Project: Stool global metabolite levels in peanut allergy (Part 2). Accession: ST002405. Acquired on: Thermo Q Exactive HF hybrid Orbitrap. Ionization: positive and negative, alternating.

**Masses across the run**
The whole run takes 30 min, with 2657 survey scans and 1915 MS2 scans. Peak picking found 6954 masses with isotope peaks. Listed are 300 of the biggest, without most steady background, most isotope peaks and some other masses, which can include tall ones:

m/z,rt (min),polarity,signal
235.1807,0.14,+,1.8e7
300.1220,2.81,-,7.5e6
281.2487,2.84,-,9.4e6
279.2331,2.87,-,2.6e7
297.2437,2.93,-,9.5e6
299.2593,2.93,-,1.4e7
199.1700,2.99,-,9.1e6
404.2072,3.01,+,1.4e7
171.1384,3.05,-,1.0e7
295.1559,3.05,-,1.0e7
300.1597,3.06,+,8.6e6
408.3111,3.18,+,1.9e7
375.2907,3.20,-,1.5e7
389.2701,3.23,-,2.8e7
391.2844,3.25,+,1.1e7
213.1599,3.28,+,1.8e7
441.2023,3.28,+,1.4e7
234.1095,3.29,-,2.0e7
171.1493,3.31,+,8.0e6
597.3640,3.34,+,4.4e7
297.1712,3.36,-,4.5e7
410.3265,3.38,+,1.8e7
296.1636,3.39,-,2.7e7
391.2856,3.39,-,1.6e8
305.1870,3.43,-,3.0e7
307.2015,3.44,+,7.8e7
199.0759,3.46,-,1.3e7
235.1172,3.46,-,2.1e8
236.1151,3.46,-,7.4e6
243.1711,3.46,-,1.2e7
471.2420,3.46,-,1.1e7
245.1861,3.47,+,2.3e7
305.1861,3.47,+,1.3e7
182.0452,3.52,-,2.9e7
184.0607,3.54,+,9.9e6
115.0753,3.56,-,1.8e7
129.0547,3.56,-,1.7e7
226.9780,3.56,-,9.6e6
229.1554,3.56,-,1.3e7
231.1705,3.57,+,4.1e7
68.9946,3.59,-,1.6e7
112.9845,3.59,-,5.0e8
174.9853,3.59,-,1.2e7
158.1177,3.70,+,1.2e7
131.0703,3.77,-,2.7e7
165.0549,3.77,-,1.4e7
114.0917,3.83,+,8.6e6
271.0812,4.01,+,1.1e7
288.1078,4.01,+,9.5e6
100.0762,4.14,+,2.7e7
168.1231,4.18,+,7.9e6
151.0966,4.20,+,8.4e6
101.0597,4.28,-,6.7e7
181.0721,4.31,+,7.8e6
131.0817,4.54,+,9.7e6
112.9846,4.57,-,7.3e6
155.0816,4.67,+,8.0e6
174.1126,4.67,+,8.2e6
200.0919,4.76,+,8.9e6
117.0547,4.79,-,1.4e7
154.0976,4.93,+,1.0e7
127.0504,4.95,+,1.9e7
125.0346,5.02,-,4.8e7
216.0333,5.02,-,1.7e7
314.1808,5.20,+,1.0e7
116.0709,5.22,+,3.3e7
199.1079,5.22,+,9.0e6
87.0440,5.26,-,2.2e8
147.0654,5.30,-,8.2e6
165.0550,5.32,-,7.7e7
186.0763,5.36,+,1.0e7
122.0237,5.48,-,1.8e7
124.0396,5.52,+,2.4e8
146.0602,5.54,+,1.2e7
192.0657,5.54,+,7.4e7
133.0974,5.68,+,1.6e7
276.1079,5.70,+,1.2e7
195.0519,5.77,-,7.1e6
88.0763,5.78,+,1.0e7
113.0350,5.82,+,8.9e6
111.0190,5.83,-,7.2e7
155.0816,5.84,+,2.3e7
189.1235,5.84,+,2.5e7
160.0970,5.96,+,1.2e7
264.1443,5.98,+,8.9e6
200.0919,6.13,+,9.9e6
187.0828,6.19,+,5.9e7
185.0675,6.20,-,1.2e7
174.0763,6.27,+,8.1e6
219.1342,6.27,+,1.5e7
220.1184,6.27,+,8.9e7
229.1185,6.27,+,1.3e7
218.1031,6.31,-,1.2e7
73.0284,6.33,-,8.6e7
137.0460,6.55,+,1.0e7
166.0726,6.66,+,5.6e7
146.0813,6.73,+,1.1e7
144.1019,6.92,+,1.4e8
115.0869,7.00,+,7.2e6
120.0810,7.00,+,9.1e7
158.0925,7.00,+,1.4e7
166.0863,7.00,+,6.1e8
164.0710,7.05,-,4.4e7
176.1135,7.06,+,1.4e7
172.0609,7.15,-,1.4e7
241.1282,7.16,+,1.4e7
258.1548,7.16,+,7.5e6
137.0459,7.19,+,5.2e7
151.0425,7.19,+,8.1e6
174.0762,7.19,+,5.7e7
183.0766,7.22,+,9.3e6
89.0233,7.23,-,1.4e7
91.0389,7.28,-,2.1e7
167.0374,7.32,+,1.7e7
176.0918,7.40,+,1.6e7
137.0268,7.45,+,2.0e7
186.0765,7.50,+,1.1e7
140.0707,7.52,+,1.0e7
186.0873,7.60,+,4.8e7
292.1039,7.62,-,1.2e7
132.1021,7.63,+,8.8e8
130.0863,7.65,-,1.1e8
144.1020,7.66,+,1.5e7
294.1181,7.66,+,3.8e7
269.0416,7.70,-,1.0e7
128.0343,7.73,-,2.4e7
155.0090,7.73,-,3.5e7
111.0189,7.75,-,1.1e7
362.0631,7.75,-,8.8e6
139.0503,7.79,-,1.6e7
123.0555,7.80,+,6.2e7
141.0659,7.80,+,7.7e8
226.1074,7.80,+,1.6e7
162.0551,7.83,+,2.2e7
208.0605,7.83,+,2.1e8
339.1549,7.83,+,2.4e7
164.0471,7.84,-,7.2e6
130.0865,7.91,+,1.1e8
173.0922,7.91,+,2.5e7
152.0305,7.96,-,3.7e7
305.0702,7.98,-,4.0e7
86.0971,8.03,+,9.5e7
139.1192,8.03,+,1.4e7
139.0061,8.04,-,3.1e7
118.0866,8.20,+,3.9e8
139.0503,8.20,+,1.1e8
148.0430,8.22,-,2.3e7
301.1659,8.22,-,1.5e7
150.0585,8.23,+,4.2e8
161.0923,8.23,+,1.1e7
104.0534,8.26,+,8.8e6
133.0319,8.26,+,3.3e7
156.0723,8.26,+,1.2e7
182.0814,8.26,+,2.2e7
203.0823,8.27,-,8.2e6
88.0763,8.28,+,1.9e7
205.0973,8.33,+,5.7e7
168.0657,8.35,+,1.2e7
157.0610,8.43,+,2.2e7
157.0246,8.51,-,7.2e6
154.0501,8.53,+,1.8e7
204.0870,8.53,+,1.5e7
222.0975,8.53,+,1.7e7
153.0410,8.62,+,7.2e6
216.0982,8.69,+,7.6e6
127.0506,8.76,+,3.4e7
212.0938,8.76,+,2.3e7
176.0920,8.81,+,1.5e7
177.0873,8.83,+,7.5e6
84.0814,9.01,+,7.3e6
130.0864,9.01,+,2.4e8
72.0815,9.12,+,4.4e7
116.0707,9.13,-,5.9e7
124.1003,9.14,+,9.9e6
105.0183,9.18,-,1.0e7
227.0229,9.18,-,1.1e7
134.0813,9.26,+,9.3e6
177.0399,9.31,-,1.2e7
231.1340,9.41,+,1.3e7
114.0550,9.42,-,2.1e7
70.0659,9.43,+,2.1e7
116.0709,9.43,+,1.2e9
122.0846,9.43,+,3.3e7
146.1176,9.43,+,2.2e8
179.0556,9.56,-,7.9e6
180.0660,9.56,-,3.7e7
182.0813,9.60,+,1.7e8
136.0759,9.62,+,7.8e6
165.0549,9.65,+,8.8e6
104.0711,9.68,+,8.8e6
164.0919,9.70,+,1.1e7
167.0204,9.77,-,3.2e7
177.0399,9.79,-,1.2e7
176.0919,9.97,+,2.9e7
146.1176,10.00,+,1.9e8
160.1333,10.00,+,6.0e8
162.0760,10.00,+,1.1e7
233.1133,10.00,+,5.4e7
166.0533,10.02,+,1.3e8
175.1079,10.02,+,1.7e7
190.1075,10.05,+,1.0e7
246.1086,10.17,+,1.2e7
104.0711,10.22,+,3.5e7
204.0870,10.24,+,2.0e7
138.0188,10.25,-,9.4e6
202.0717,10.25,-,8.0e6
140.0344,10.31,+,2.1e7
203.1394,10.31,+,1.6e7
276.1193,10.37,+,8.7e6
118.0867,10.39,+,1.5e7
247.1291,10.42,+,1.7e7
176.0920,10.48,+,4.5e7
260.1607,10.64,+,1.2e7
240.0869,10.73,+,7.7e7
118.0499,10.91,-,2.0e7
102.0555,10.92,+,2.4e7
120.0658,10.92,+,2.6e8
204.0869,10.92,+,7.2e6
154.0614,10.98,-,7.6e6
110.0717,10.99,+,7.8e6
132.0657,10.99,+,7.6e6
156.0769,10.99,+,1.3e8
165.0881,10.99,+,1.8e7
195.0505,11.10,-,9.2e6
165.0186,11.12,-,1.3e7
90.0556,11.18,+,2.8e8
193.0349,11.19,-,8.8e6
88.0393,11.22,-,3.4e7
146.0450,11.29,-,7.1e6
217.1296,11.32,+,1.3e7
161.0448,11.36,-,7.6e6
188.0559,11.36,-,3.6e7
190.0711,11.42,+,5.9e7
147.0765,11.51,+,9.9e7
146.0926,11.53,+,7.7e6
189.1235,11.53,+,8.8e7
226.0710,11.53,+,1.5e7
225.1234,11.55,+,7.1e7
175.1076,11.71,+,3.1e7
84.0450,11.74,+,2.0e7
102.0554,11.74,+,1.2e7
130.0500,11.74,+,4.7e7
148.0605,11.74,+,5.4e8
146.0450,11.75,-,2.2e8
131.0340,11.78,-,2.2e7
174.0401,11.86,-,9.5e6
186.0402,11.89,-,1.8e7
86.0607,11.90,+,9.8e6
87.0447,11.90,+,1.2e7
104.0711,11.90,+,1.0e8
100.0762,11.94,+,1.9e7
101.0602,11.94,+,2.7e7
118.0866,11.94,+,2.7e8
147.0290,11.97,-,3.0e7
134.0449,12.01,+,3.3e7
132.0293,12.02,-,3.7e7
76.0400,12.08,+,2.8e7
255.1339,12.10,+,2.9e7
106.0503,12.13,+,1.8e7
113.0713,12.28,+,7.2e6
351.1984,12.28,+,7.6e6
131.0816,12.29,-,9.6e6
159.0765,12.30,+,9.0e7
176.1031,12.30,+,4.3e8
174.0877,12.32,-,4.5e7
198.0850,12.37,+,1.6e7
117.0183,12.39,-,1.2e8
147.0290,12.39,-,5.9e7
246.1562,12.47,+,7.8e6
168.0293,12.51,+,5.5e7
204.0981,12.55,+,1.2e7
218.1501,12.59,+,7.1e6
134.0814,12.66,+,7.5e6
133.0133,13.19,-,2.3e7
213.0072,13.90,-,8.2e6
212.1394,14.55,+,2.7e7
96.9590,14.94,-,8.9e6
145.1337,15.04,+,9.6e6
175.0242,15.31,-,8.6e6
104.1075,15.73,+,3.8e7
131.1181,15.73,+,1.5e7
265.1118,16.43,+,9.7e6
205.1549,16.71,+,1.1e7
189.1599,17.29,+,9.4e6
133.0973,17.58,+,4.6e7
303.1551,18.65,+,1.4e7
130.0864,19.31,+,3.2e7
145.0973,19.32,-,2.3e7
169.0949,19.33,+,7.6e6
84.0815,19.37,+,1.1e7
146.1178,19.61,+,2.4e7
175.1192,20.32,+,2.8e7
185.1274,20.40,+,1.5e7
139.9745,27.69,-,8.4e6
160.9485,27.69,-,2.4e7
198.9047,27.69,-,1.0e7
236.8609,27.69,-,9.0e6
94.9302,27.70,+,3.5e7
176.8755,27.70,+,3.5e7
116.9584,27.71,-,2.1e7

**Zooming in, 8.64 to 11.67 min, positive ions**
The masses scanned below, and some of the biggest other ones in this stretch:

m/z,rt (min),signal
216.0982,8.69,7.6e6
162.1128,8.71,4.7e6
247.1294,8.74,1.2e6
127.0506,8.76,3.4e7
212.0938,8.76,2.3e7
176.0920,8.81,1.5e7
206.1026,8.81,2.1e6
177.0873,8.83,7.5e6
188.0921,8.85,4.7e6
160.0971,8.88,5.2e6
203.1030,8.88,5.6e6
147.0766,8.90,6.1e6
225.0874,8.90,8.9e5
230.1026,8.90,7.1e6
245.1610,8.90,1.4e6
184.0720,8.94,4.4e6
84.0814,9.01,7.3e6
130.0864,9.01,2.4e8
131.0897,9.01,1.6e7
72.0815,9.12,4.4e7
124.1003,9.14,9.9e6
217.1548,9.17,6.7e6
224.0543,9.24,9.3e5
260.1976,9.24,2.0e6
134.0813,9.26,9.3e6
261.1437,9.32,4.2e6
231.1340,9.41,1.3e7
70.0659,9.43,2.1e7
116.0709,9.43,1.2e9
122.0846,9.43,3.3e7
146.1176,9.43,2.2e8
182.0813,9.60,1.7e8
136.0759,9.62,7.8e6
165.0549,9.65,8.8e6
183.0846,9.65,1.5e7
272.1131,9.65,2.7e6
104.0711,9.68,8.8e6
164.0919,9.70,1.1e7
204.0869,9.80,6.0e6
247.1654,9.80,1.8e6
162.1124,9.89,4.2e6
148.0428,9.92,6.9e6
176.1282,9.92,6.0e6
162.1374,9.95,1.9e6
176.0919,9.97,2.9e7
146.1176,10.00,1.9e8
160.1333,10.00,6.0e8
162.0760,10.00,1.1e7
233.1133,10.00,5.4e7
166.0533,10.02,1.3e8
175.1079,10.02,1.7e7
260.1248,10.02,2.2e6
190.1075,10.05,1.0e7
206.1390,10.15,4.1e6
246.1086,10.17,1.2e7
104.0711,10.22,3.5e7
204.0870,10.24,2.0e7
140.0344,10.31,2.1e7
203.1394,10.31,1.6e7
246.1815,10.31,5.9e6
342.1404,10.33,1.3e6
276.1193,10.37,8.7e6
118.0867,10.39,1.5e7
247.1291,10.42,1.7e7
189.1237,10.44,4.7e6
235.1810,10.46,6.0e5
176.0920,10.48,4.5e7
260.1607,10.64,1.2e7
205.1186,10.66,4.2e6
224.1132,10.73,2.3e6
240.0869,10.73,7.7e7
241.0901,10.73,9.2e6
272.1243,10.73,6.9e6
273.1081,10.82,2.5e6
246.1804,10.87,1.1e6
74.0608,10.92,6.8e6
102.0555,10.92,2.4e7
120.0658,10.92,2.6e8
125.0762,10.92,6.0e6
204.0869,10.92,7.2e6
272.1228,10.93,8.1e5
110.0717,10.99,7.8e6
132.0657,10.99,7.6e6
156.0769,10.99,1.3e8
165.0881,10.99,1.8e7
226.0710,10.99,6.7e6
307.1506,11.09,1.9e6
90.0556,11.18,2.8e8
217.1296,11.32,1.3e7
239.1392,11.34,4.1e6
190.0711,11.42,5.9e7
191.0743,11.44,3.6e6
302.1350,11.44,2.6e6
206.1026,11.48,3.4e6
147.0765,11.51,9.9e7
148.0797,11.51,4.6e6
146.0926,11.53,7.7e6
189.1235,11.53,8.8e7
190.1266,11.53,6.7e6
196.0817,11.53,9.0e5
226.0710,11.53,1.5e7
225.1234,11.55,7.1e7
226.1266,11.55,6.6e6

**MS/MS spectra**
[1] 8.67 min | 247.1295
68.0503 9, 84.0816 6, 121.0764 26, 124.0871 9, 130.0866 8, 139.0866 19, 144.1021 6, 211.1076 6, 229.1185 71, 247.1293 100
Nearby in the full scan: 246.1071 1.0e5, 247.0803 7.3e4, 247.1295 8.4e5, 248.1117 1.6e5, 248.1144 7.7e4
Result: Likely formula C10H18N2O5 ([M+H]+, ion C10H19N2O5+).
Peaks: 68.0503 C4H6N+ | 84.0816 C5H10N+ | 121.0764 C7H9N2+ | 130.0866 C6H12NO2+ | 139.0866 C7H11N2O+ | 144.1021 C7H14NO2+ | 211.1076 C10H15N2O3+ | 229.1185 C10H17N2O4+ | 247.1293 precursor

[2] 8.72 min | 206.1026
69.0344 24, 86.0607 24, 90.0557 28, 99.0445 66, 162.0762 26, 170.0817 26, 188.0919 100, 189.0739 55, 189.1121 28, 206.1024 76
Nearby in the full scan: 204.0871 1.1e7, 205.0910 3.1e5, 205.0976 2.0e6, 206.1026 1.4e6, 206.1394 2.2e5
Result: Composition C8H16NO5+; not identified further.
Peaks: 69.0344 C4H5O+ | 86.0607 C4H8NO+ | 90.0557 C3H8NO2+ | 99.0445 C5H7O2+ | 162.0762 C6H12NO4+ | 170.0817 C8H12NO3+ | 188.0919 C8H14NO4+ | 206.1024 precursor

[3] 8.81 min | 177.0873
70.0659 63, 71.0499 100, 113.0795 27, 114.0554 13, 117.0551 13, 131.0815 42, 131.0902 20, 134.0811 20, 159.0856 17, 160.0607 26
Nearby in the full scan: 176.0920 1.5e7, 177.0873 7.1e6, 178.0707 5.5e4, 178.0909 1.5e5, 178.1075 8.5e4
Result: Likely formula C6H12N2O4 ([M+H]+, ion C6H13N2O4+).
Ranked candidates for C6H12N2O4 [M+H]+: NC(=O)OCCCC(N)C(=O)O (in silico): 0.14 | 5-(carbamoylamino)-2-hydroxypentanoic acid, NC(=O)NCCCC(O)C(=O)O (in silico): 0.09 | not listed: 0.77
Peaks: 70.0659 C4H8N+ | 71.0499 C4H7O+ | 114.0554 C5H8NO2+ | 117.0551 C5H9O3+ | 131.0815 C5H11N2O2+ | 134.0811 C5H12NO3+ | 160.0607 C6H10NO4+

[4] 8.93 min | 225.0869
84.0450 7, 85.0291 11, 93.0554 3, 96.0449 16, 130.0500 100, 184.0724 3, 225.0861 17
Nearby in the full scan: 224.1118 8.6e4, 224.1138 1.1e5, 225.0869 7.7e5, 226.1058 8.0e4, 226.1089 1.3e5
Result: Neutral losses: C5H7NO3 to 96.0449. Fragments with one fitting formula: 130.0500 C5H8NO3+, 96.0449 C5H6NO+, 85.0291 C4H5O2+, 84.0450 C4H6NO+. Formula: undetermined. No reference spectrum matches.

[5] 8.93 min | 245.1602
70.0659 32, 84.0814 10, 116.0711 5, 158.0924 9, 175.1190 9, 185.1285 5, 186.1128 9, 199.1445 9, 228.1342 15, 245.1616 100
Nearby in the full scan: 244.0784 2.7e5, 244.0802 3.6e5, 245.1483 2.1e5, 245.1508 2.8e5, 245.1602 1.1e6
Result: [M+H]+ of C10H20N4O3. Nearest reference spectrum C4:0 N-Acyl Arginine, O=C(O)C(CCCN=C(N)N)NC(=O)CCC; the fit is partial, so an isomer is as likely.
Peaks: 70.0659 C4H8N+ | 116.0711 C5H10NO2+ | 158.0924 C6H12N3O2+ | 175.1190 C6H15N4O2+ | 185.1285 C9H17N2O2+ | 186.1128 C9H16NO3+ | 228.1342 C10H18N3O3+ | 245.1616 precursor

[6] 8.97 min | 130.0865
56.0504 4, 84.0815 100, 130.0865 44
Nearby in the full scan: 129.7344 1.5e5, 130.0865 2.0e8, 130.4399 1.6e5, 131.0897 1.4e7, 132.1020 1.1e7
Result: Tentatively Pipecolic acid, O=C(O)C1CCCCN1 (C6H11NO2, [M+H]+). Class: Carboxylic acids and derivatives.
Ranked candidates for C6H11NO2 [M+H]+: Pipecolic acid, O=C(O)C1CCCCN1: 0.67 | not listed: 0.33
Peaks: 56.0504 C3H6N+ | 84.0815 C5H10N+ | 130.0865 precursor

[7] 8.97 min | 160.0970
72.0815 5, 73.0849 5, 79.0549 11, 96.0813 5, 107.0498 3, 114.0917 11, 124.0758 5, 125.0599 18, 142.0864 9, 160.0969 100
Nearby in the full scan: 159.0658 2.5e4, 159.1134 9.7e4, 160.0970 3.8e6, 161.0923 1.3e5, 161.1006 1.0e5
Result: Composition C7H14NO3+; not identified further.
Peaks: 72.0815 C4H10N+ | 79.0549 C6H7+ | 96.0813 C6H10N+ | 107.0498 C7H7O+ | 114.0917 C6H12NO+ | 124.0758 C7H10NO+ | 125.0599 C7H9O2+ | 142.0864 C7H12NO2+ | 160.0969 precursor

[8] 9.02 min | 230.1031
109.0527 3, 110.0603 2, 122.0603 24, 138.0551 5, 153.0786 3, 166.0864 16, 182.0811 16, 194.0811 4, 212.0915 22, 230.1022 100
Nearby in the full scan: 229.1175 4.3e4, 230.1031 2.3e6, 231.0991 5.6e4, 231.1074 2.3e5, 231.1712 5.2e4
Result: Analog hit: a known compound | OCC(O)CNc1ccc(O)cc1 | [M+H]+ | delta +46.0055 | +CH2O2. That gives C10H15NO5 ([M+H]+). The link is tentative.
Peaks: 109.0527 C6H7NO+• | 110.0603 C6H8NO+ | 122.0603 C7H8NO+ | 138.0551 C7H8NO2+ | 166.0864 C9H12NO2+ | 182.0811 C9H12NO3+ | 194.0811 C10H12NO3+ | 212.0915 C10H14NO4+ | 230.1022 precursor

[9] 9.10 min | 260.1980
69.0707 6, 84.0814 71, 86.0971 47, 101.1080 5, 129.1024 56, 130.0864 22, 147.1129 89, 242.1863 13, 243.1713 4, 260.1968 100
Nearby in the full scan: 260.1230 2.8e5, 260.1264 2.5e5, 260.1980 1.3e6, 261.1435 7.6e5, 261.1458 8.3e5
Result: Likely formula C12H25N3O3 ([M+H]+, ion C12H26N3O3+).
Ranked candidates for C12H25N3O3 [M+H]+: isoleucyl-lysine, CCC(C)C(N)C(=O)NC(CCCCN)C(=O)O: 0.20 | leucyllysine, CC(C)CC(N)C(=O)NC(CCCCN)C(=O)O: 0.12 | not listed: 0.68
Peaks: 69.0707 C5H9+ | 84.0814 C5H10N+ | 86.0971 C5H12N+ | 101.1080 C5H13N2+ | 129.1024 C6H13N2O+ | 130.0864 C6H12NO2+ | 147.1129 C6H15N2O2+ | 242.1863 C12H24N3O2+ | 243.1713 C12H23N2O3+ | 260.1968 precursor

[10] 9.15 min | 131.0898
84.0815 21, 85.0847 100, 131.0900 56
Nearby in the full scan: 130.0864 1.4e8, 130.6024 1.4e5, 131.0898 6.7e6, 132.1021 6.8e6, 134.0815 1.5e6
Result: Composition C6H12NO2+; not identified further. The selected precursor is its M+1 isotope peak.

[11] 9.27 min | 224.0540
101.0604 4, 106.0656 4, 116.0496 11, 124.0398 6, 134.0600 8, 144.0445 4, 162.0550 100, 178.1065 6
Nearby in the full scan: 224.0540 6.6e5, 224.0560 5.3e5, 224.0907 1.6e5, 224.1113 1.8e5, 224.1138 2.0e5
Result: Likely formula C10H9NO5 ([M+H]+, ion C10H10NO5+). The spectrum may be mixed.
Ranked candidates for C10H9NO5 [M+H]+: 2,3-dihydro-3,5-dihydroxy-2-oxo-3-indoleacetic acid, O=C(O)CC1(O)C(=O)Nc2ccc(O)cc21: 0.45 | not listed: 0.55
Peaks: 116.0496 C8H6N+ | 124.0398 C6H6NO2+ | 134.0600 C8H8NO+ | 144.0445 C9H6NO+ | 162.0550 C9H8NO2+

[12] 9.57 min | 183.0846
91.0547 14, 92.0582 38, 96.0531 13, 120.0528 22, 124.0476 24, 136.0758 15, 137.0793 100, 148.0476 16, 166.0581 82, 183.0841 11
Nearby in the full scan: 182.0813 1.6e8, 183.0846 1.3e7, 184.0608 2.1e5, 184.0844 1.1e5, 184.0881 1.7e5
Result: Composition C9H12NO3+; not identified further. The selected precursor is its M+1 isotope peak.

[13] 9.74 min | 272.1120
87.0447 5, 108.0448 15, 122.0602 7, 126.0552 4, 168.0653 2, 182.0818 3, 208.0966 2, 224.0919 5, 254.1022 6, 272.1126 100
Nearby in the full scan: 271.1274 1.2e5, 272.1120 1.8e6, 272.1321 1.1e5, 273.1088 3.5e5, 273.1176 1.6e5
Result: Tentative composition C12H18NO6+.
Peaks: 87.0447 C4H7O2+ | 108.0448 C6H6NO+ | 122.0602 C7H8NO+ | 126.0552 C6H8NO2+ | 168.0653 C8H10NO3+ | 182.0818 C9H12NO3+ | 208.0966 C11H14NO3+ | 224.0919 C11H14NO4+ | 254.1022 C12H16NO5+ | 272.1126 precursor

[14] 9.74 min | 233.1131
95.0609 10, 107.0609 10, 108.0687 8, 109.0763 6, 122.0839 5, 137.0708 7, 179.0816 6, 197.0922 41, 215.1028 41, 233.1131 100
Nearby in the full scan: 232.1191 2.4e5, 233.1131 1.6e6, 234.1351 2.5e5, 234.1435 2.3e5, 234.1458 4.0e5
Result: Likely formula C9H16N2O5 ([M+H]+, ion C9H17N2O5+).
Ranked candidates for C9H16N2O5 [M+H]+: CC(O)c1ncc(C(O)C(O)C(O)CO)[nH]1: 0.38 | not listed: 0.62
Peaks: 95.0609 C5H7N2+ | 107.0609 C6H7N2+ | 108.0687 C6H8N2+• | 109.0763 C6H9N2+ | 122.0839 C7H10N2+• | 137.0708 C7H9N2O+ | 179.0816 C9H11N2O2+ | 197.0922 C9H13N2O3+ | 215.1028 C9H15N2O4+ | 233.1131 precursor

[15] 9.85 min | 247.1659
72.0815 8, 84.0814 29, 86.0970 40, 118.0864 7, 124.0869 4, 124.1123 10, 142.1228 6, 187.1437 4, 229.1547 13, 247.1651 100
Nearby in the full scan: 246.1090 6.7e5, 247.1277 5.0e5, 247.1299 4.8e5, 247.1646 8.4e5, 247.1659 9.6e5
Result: Likely formula C11H22N2O4 ([M+H]+, ion C11H23N2O4+).
Peaks: 72.0815 C4H10N+ | 84.0814 C5H10N+ | 86.0970 C5H12N+ | 118.0864 C5H12NO2+ | 124.1123 C8H14N+ | 142.1228 C8H16NO+ | 187.1437 C9H19N2O2+ | 229.1547 C11H21N2O3+ | 247.1651 precursor

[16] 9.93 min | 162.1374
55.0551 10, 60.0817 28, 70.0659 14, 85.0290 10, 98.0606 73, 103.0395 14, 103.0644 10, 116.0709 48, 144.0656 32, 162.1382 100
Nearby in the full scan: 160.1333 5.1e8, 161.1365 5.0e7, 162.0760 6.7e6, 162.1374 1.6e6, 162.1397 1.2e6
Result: Formula: undetermined. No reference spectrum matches. The spectrum may be mixed.

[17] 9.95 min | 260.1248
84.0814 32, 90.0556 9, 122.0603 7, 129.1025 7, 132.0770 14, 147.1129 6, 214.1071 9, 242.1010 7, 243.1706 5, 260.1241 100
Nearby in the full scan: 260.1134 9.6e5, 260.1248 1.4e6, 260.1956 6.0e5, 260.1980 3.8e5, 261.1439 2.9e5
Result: Likely formula C10H17N3O5 ([M+H]+, ion C10H18N3O5+). This scan alone may not settle the call. The spectrum may be mixed.
Peaks: 84.0814 C5H10N+ | 90.0556 C3H8NO2+ | 122.0603 C7H8NO+ | 129.1025 C6H13N2O+ | 132.0770 C4H10N3O2+ | 147.1129 C6H15N2O2+ | 260.1241 precursor

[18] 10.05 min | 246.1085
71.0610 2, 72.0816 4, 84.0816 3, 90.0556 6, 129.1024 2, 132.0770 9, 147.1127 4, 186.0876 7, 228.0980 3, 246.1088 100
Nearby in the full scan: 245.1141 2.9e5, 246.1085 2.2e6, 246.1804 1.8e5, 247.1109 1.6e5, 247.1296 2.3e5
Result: Tentative composition C9H16N3O5+.
Ranked candidates for C9H15N3O5 [M+H]+: CN(CC(=O)O)C(=N)NCCCC(=O)C(=O)O (in silico): 0.18 | not listed: 0.82
Peaks: 71.0610 C3H7N2+ | 72.0816 C4H10N+ | 84.0816 C5H10N+ | 90.0556 C3H8NO2+ | 129.1024 C6H13N2O+ | 132.0770 C4H10N3O2+ | 147.1127 C6H15N2O2+ | 186.0876 C7H12N3O3+ | 228.0980 C9H14N3O4+ | 246.1088 precursor

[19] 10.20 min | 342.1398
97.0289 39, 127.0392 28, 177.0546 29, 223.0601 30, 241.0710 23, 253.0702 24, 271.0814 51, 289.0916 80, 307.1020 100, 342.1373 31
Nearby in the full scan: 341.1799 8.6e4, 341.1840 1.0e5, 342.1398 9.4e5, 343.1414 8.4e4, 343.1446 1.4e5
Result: Likely formula C12H20O10 ([M+NH4]+, ion C12H24NO10+).
Peaks: 97.0289 C5H5O2+ | 127.0392 C6H7O3+ | 177.0546 C10H9O3+ | 223.0601 C11H11O5+ | 241.0710 C11H13O6+ | 253.0702 C12H13O6+ | 271.0814 C12H15O7+ | 289.0916 C12H17O8+ | 307.1020 C12H19O9+ | 342.1373 precursor

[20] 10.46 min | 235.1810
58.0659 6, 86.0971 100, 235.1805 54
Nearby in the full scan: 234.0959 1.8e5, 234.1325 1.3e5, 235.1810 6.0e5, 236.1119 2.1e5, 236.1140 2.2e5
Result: Likely formula C14H22N2O ([M+H]+, ion C14H23N2O+).
Peaks: 58.0659 C3H8N+ | 86.0971 C5H12N+ | 235.1805 precursor

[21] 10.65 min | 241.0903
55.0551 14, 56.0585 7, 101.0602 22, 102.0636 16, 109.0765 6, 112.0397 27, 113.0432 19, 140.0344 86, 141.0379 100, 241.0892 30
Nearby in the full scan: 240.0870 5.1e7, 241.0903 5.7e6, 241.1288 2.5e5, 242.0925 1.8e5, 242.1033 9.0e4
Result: Likely formula C11H13NO5 ([M+H]+, ion C11H14NO5+). The selected precursor is its M+1 isotope peak.

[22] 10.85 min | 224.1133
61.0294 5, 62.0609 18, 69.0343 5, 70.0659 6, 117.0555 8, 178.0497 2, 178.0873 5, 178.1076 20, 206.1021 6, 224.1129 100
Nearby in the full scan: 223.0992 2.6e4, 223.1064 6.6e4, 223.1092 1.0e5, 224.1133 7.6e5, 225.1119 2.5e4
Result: Likely formula C8H17NO6 ([M+H]+, ion C8H18NO6+). Class: Carboxylic acids and derivatives.
Ranked candidates for C8H17NO6 [M+H]+: CC(NCC(O)C(O)C(O)CO)C(=O)O: 0.21 | O=C(O)C(CC(O)C(O)CO)NCCO (in silico): 0.04 | CC(O)C(OC(CO)OCCN)C(=O)O: 0.04 | not listed: 0.71
Peaks: 61.0294 C2H5O2+ | 62.0609 C2H8NO+ | 69.0343 C4H5O+ | 70.0659 C4H8N+ | 117.0555 C5H9O3+ | 178.1076 C7H16NO4+ | 206.1021 C8H16NO5+ | 224.1129 precursor

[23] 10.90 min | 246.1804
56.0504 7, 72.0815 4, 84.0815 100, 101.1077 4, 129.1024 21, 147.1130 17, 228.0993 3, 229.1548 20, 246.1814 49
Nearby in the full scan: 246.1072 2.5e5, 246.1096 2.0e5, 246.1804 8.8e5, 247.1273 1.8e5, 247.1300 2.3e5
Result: Likely formula C11H23N3O3 ([M+H]+, ion C11H24N3O3+). Class: Carboxylic acids and derivatives.
Peaks: 56.0504 C3H6N+ | 72.0815 C4H10N+ | 84.0815 C5H10N+ | 101.1077 C5H13N2+ | 129.1024 C6H13N2O+ | 147.1130 C6H15N2O2+ | 229.1548 C11H21N2O3+ | 246.1814 precursor

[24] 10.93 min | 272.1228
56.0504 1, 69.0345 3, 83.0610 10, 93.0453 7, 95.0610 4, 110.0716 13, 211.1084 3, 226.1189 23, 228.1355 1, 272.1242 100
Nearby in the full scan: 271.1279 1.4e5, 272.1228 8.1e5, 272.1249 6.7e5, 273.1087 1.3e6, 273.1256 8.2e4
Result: Likely formula C11H17N3O5 ([M+H]+, ion C11H18N3O5+).
Peaks: 56.0504 C3H6N+ | 69.0345 C4H5O+ | 83.0610 C4H7N2+ | 93.0453 C5H5N2+ | 95.0610 C5H7N2+ | 110.0716 C5H8N3+ | 211.1084 C10H15N2O3+ | 226.1189 C10H16N3O3+ | 228.1355 C10H18N3O3+ | 272.1242 precursor

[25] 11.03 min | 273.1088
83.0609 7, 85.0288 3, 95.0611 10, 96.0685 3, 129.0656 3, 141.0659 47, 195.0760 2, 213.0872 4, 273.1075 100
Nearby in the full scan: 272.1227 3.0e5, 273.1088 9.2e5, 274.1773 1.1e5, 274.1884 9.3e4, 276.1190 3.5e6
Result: Tentative composition C11H17N2O6+.
Ranked candidates for C11H16N2O6 [M+H]+: CCc1cn(C2OC(CO)C(O)C2O)c(=O)[nH]c1=O: 0.08 | Cc1c(C)n(C2OC(CO)C(O)C2O)c(=O)[nH]c1=O: 0.04 | not listed: 0.88
Peaks: 83.0609 C4H7N2+ | 85.0288 C4H5O2+ | 95.0611 C5H7N2+ | 129.0656 C5H9N2O2+ | 141.0659 C6H9N2O2+ | 195.0760 C9H11N2O3+ | 213.0872 C9H13N2O4+ | 273.1075 precursor

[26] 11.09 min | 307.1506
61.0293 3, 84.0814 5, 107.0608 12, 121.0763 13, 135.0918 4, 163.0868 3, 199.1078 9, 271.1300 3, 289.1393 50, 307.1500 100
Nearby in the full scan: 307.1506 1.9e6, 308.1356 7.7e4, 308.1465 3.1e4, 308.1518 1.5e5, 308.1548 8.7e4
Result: Likely formula C12H22N2O7 ([M+H]+, ion C12H23N2O7+). This scan alone may not settle the call.
Peaks: 61.0293 C2H5O2+ | 84.0814 C5H10N+ | 107.0608 C6H7N2+ | 121.0763 C7H9N2+ | 135.0918 C8H11N2+ | 163.0868 C9H11N2O+ | 199.1078 C9H15N2O3+ | 271.1300 C12H19N2O5+ | 289.1393 C12H21N2O6+ | 307.1500 precursor

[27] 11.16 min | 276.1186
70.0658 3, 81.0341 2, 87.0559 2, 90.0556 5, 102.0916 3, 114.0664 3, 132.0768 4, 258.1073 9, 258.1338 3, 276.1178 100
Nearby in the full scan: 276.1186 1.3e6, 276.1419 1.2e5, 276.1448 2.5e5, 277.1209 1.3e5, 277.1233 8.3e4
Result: Tentative composition C10H18N3O6+.
Peaks: 70.0658 C4H8N+ | 81.0341 C5H5O+ | 87.0559 C3H7N2O+ | 90.0556 C3H8NO2+ | 102.0916 C5H12NO+ | 114.0664 C4H8N3O+ | 132.0768 C4H10N3O2+ | 276.1178 precursor

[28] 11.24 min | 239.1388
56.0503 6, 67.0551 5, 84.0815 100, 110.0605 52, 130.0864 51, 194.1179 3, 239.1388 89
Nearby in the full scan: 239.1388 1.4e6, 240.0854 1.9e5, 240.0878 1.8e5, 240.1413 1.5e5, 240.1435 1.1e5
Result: Likely formula C12H18N2O3 ([M+H]+, ion C12H19N2O3+).
Ranked candidates for C12H18N2O3 [M+H]+: 2-amino-6-(2-methyl-4-oxopyridin-1-yl)hexanoic acid, Cc1cc(=O)ccn1CCCCC(N)C(=O)O: 0.08 | NC(CCCCNc1ccc(O)cc1)C(=O)O (in silico): 0.03 | not listed: 0.89
Peaks: 56.0503 C3H6N+ | 67.0551 C5H7+ | 84.0815 C5H10N+ | 110.0605 C6H8NO+ | 130.0864 C6H12NO2+ | 239.1388 precursor

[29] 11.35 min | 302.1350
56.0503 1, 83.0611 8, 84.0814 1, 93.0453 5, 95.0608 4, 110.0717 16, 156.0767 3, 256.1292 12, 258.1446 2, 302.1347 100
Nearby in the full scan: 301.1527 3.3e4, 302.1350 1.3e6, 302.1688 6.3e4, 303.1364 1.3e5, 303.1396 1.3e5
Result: Likely formula C12H19N3O6 ([M+H]+, ion C12H20N3O6+).
Peaks: 56.0503 C3H6N+ | 83.0611 C4H7N2+ | 84.0814 C5H10N+ | 93.0453 C5H5N2+ | 95.0608 C5H7N2+ | 110.0717 C5H8N3+ | 156.0767 C6H10N3O2+ | 256.1292 C11H18N3O4+ | 258.1446 C11H20N3O4+ | 302.1347 precursor

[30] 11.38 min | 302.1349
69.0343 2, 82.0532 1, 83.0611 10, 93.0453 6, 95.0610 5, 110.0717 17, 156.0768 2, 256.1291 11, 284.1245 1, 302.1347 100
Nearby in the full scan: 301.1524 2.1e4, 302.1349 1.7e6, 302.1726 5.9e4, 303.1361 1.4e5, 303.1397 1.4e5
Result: Likely formula C12H19N3O6 ([M+H]+, ion C12H20N3O6+). Class: Carboxylic acids and derivatives.
Peaks: 69.0343 C4H5O+ | 83.0611 C4H7N2+ | 93.0453 C5H5N2+ | 95.0610 C5H7N2+ | 110.0717 C5H8N3+ | 156.0768 C6H10N3O2+ | 256.1291 C11H18N3O4+ | 284.1245 C12H18N3O5+ | 302.1347 precursor

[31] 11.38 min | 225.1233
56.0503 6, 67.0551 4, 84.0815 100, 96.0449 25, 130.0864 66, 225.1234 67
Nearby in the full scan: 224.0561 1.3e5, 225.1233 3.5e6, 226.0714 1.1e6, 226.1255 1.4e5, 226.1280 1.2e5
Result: Composition C11H17N2O3+; not identified further.
Peaks: 56.0503 C3H6N+ | 84.0815 C5H10N+ | 96.0449 C5H6NO+ | 130.0864 C6H12NO2+ | 225.1234 precursor

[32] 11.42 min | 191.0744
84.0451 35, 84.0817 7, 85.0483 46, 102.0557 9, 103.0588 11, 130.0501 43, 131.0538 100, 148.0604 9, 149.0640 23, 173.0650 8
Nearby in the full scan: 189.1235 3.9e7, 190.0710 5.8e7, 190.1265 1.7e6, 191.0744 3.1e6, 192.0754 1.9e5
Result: Composition C7H12NO5+; not identified further. The selected precursor is its M+1 isotope peak.

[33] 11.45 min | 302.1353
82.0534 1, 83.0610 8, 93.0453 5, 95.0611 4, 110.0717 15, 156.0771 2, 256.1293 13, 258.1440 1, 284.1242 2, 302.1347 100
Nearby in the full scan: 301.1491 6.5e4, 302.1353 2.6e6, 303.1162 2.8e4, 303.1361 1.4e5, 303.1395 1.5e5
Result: Likely formula C12H19N3O6 ([M+H]+, ion C12H20N3O6+). Class: Carboxylic acids and derivatives.
Peaks: 83.0610 C4H7N2+ | 93.0453 C5H5N2+ | 95.0611 C5H7N2+ | 110.0717 C5H8N3+ | 156.0771 C6H10N3O2+ | 256.1293 C11H18N3O4+ | 258.1440 C11H20N3O4+ | 284.1242 C12H18N3O5+ | 302.1347 precursor

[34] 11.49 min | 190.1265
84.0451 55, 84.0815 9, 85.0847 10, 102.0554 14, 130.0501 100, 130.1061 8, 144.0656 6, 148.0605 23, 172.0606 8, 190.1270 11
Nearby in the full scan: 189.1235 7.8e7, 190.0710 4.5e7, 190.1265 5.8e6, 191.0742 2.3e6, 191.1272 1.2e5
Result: Fragments with one fitting formula: 84.0815 C5H10N+. Formula: undetermined. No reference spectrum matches. The spectrum may be mixed.

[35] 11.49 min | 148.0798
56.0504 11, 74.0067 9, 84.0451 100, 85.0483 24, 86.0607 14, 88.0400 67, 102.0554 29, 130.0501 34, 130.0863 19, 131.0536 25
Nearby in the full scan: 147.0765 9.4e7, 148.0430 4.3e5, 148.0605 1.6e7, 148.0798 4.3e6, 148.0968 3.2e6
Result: Likely Glutamine, NC(=O)CCC(N)C(=O)O (C5H10N2O3, [M+H]+). The selected precursor is its M+1 isotope peak. The spectrum may be mixed.

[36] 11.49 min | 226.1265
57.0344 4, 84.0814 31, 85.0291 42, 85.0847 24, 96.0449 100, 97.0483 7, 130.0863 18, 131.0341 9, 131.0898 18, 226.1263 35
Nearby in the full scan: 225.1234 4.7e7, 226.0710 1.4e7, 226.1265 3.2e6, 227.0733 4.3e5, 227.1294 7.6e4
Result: Likely formula C11H16N2O3 ([M+H]+, ion C11H17N2O3+). The selected precursor is its M+1 isotope peak. The spectrum may be mixed.

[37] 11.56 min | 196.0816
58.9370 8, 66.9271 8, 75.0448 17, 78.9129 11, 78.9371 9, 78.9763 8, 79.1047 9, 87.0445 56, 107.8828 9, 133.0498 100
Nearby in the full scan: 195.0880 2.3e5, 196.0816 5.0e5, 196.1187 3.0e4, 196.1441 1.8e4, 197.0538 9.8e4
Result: Tentative composition C6H14NO6+.
Peaks: 75.0448 C3H7O2+ | 87.0445 C4H7O2+ | 133.0498 C5H9O4+

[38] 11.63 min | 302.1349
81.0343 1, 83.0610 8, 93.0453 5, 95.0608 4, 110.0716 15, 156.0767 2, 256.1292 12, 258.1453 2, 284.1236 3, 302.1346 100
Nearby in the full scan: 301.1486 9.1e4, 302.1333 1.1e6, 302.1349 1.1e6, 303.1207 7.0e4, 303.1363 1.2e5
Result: Likely formula C12H19N3O6 ([M+H]+, ion C12H20N3O6+).
Peaks: 81.0343 C5H5O+ | 83.0610 C4H7N2+ | 93.0453 C5H5N2+ | 95.0608 C5H7N2+ | 110.0716 C5H8N3+ | 156.0767 C6H10N3O2+ | 256.1292 C11H18N3O4+ | 258.1453 C11H20N3O4+ | 284.1236 C12H18N3O5+ | 302.1346 precursor

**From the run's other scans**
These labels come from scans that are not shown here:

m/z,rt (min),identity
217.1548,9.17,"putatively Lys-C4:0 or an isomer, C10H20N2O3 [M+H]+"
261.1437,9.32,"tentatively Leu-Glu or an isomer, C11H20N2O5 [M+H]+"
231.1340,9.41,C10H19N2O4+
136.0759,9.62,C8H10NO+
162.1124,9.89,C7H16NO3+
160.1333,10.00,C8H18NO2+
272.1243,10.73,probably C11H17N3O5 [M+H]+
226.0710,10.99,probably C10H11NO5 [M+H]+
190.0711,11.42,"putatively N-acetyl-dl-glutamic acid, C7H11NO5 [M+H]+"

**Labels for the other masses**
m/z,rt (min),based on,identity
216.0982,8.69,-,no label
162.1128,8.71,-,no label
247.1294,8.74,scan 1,probably C10H18N2O5 [M+H]+
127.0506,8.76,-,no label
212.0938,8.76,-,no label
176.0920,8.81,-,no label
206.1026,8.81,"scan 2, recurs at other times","C8H16NO5+ (perhaps background, or a peak's tail)"
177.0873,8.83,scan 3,probably C6H12N2O4 [M+H]+
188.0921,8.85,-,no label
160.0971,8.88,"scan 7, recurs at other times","C7H14NO3+ (perhaps background, or a peak's tail)"
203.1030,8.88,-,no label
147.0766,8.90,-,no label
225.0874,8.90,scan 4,no label
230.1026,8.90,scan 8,probably C10H15NO5 [M+H]+
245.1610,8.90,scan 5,"tentatively C4:0 N-Acyl Arginine or an isomer, C10H20N4O3 [M+H]+"
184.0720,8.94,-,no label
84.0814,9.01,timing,probably an in-source fragment of the molecule that gives 130.0864 (tentatively Pipecolic acid)
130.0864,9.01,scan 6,"tentatively Pipecolic acid, C6H11NO2 [M+H]+"
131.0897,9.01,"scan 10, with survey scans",probably an isotope peak of 130.0864
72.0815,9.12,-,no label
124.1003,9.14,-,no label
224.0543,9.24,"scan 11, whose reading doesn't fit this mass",no label
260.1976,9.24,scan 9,probably C12H25N3O3 [M+H]+
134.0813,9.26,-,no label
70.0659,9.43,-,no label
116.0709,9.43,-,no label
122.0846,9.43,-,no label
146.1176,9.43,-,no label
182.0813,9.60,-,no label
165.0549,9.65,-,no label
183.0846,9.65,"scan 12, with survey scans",probably an isotope peak of 182.0813
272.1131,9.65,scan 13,tentatively C12H18NO6+
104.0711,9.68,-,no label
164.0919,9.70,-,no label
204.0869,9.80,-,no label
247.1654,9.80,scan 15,probably C11H22N2O4 [M+H]+
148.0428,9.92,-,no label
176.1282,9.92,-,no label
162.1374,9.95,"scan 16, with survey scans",probably an isotope peak of 160.1333
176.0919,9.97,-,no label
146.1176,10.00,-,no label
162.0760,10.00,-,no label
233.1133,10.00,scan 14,probably C9H16N2O5 [M+H]+
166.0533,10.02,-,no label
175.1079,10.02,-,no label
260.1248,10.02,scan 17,probably C10H17N3O5 [M+H]+ (the spectrum may be mixed)
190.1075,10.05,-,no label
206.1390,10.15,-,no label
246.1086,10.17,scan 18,tentatively C9H16N3O5+
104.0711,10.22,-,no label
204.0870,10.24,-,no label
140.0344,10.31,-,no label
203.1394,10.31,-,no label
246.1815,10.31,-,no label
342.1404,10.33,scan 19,probably C12H20O10 [M+NH4]+
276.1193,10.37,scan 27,tentatively C10H18N3O6+
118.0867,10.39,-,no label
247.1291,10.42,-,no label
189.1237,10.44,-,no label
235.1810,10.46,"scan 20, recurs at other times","probably C14H22N2O [M+H]+ (perhaps background, or a peak's tail)"
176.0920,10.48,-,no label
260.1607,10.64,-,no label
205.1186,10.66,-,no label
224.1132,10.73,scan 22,probably C8H17NO6 [M+H]+
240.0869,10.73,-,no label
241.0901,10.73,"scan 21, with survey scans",probably an isotope peak of 240.0869
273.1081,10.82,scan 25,tentatively C11H17N2O6+
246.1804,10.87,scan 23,probably C11H23N3O3 [M+H]+
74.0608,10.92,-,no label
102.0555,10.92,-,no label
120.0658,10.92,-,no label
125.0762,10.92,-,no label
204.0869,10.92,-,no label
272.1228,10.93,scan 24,probably C11H17N3O5 [M+H]+
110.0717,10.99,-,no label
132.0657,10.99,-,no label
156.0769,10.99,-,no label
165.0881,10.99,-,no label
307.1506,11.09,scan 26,probably C12H22N2O7 [M+H]+
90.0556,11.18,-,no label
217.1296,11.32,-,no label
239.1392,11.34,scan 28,probably C12H18N2O3 [M+H]+
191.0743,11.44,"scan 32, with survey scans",probably an isotope peak of 190.0711
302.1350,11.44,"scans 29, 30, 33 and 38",probably C12H19N3O6 [M+H]+
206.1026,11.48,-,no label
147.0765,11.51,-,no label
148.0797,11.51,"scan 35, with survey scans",probably an isotope peak of 147.0765
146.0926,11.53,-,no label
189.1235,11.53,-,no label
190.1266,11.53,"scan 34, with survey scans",probably an isotope peak of 189.1235
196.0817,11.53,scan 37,tentatively C6H14NO6+
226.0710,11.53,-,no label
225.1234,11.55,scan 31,C11H17N2O3+
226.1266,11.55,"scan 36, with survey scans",probably an isotope peak of 225.1234

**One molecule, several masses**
- At 9.01 min, 2 masses probably come from one molecule, tentatively Pipecolic acid (C6H11NO2): 130.0864 [M+H]+ and 84.0814 fragment.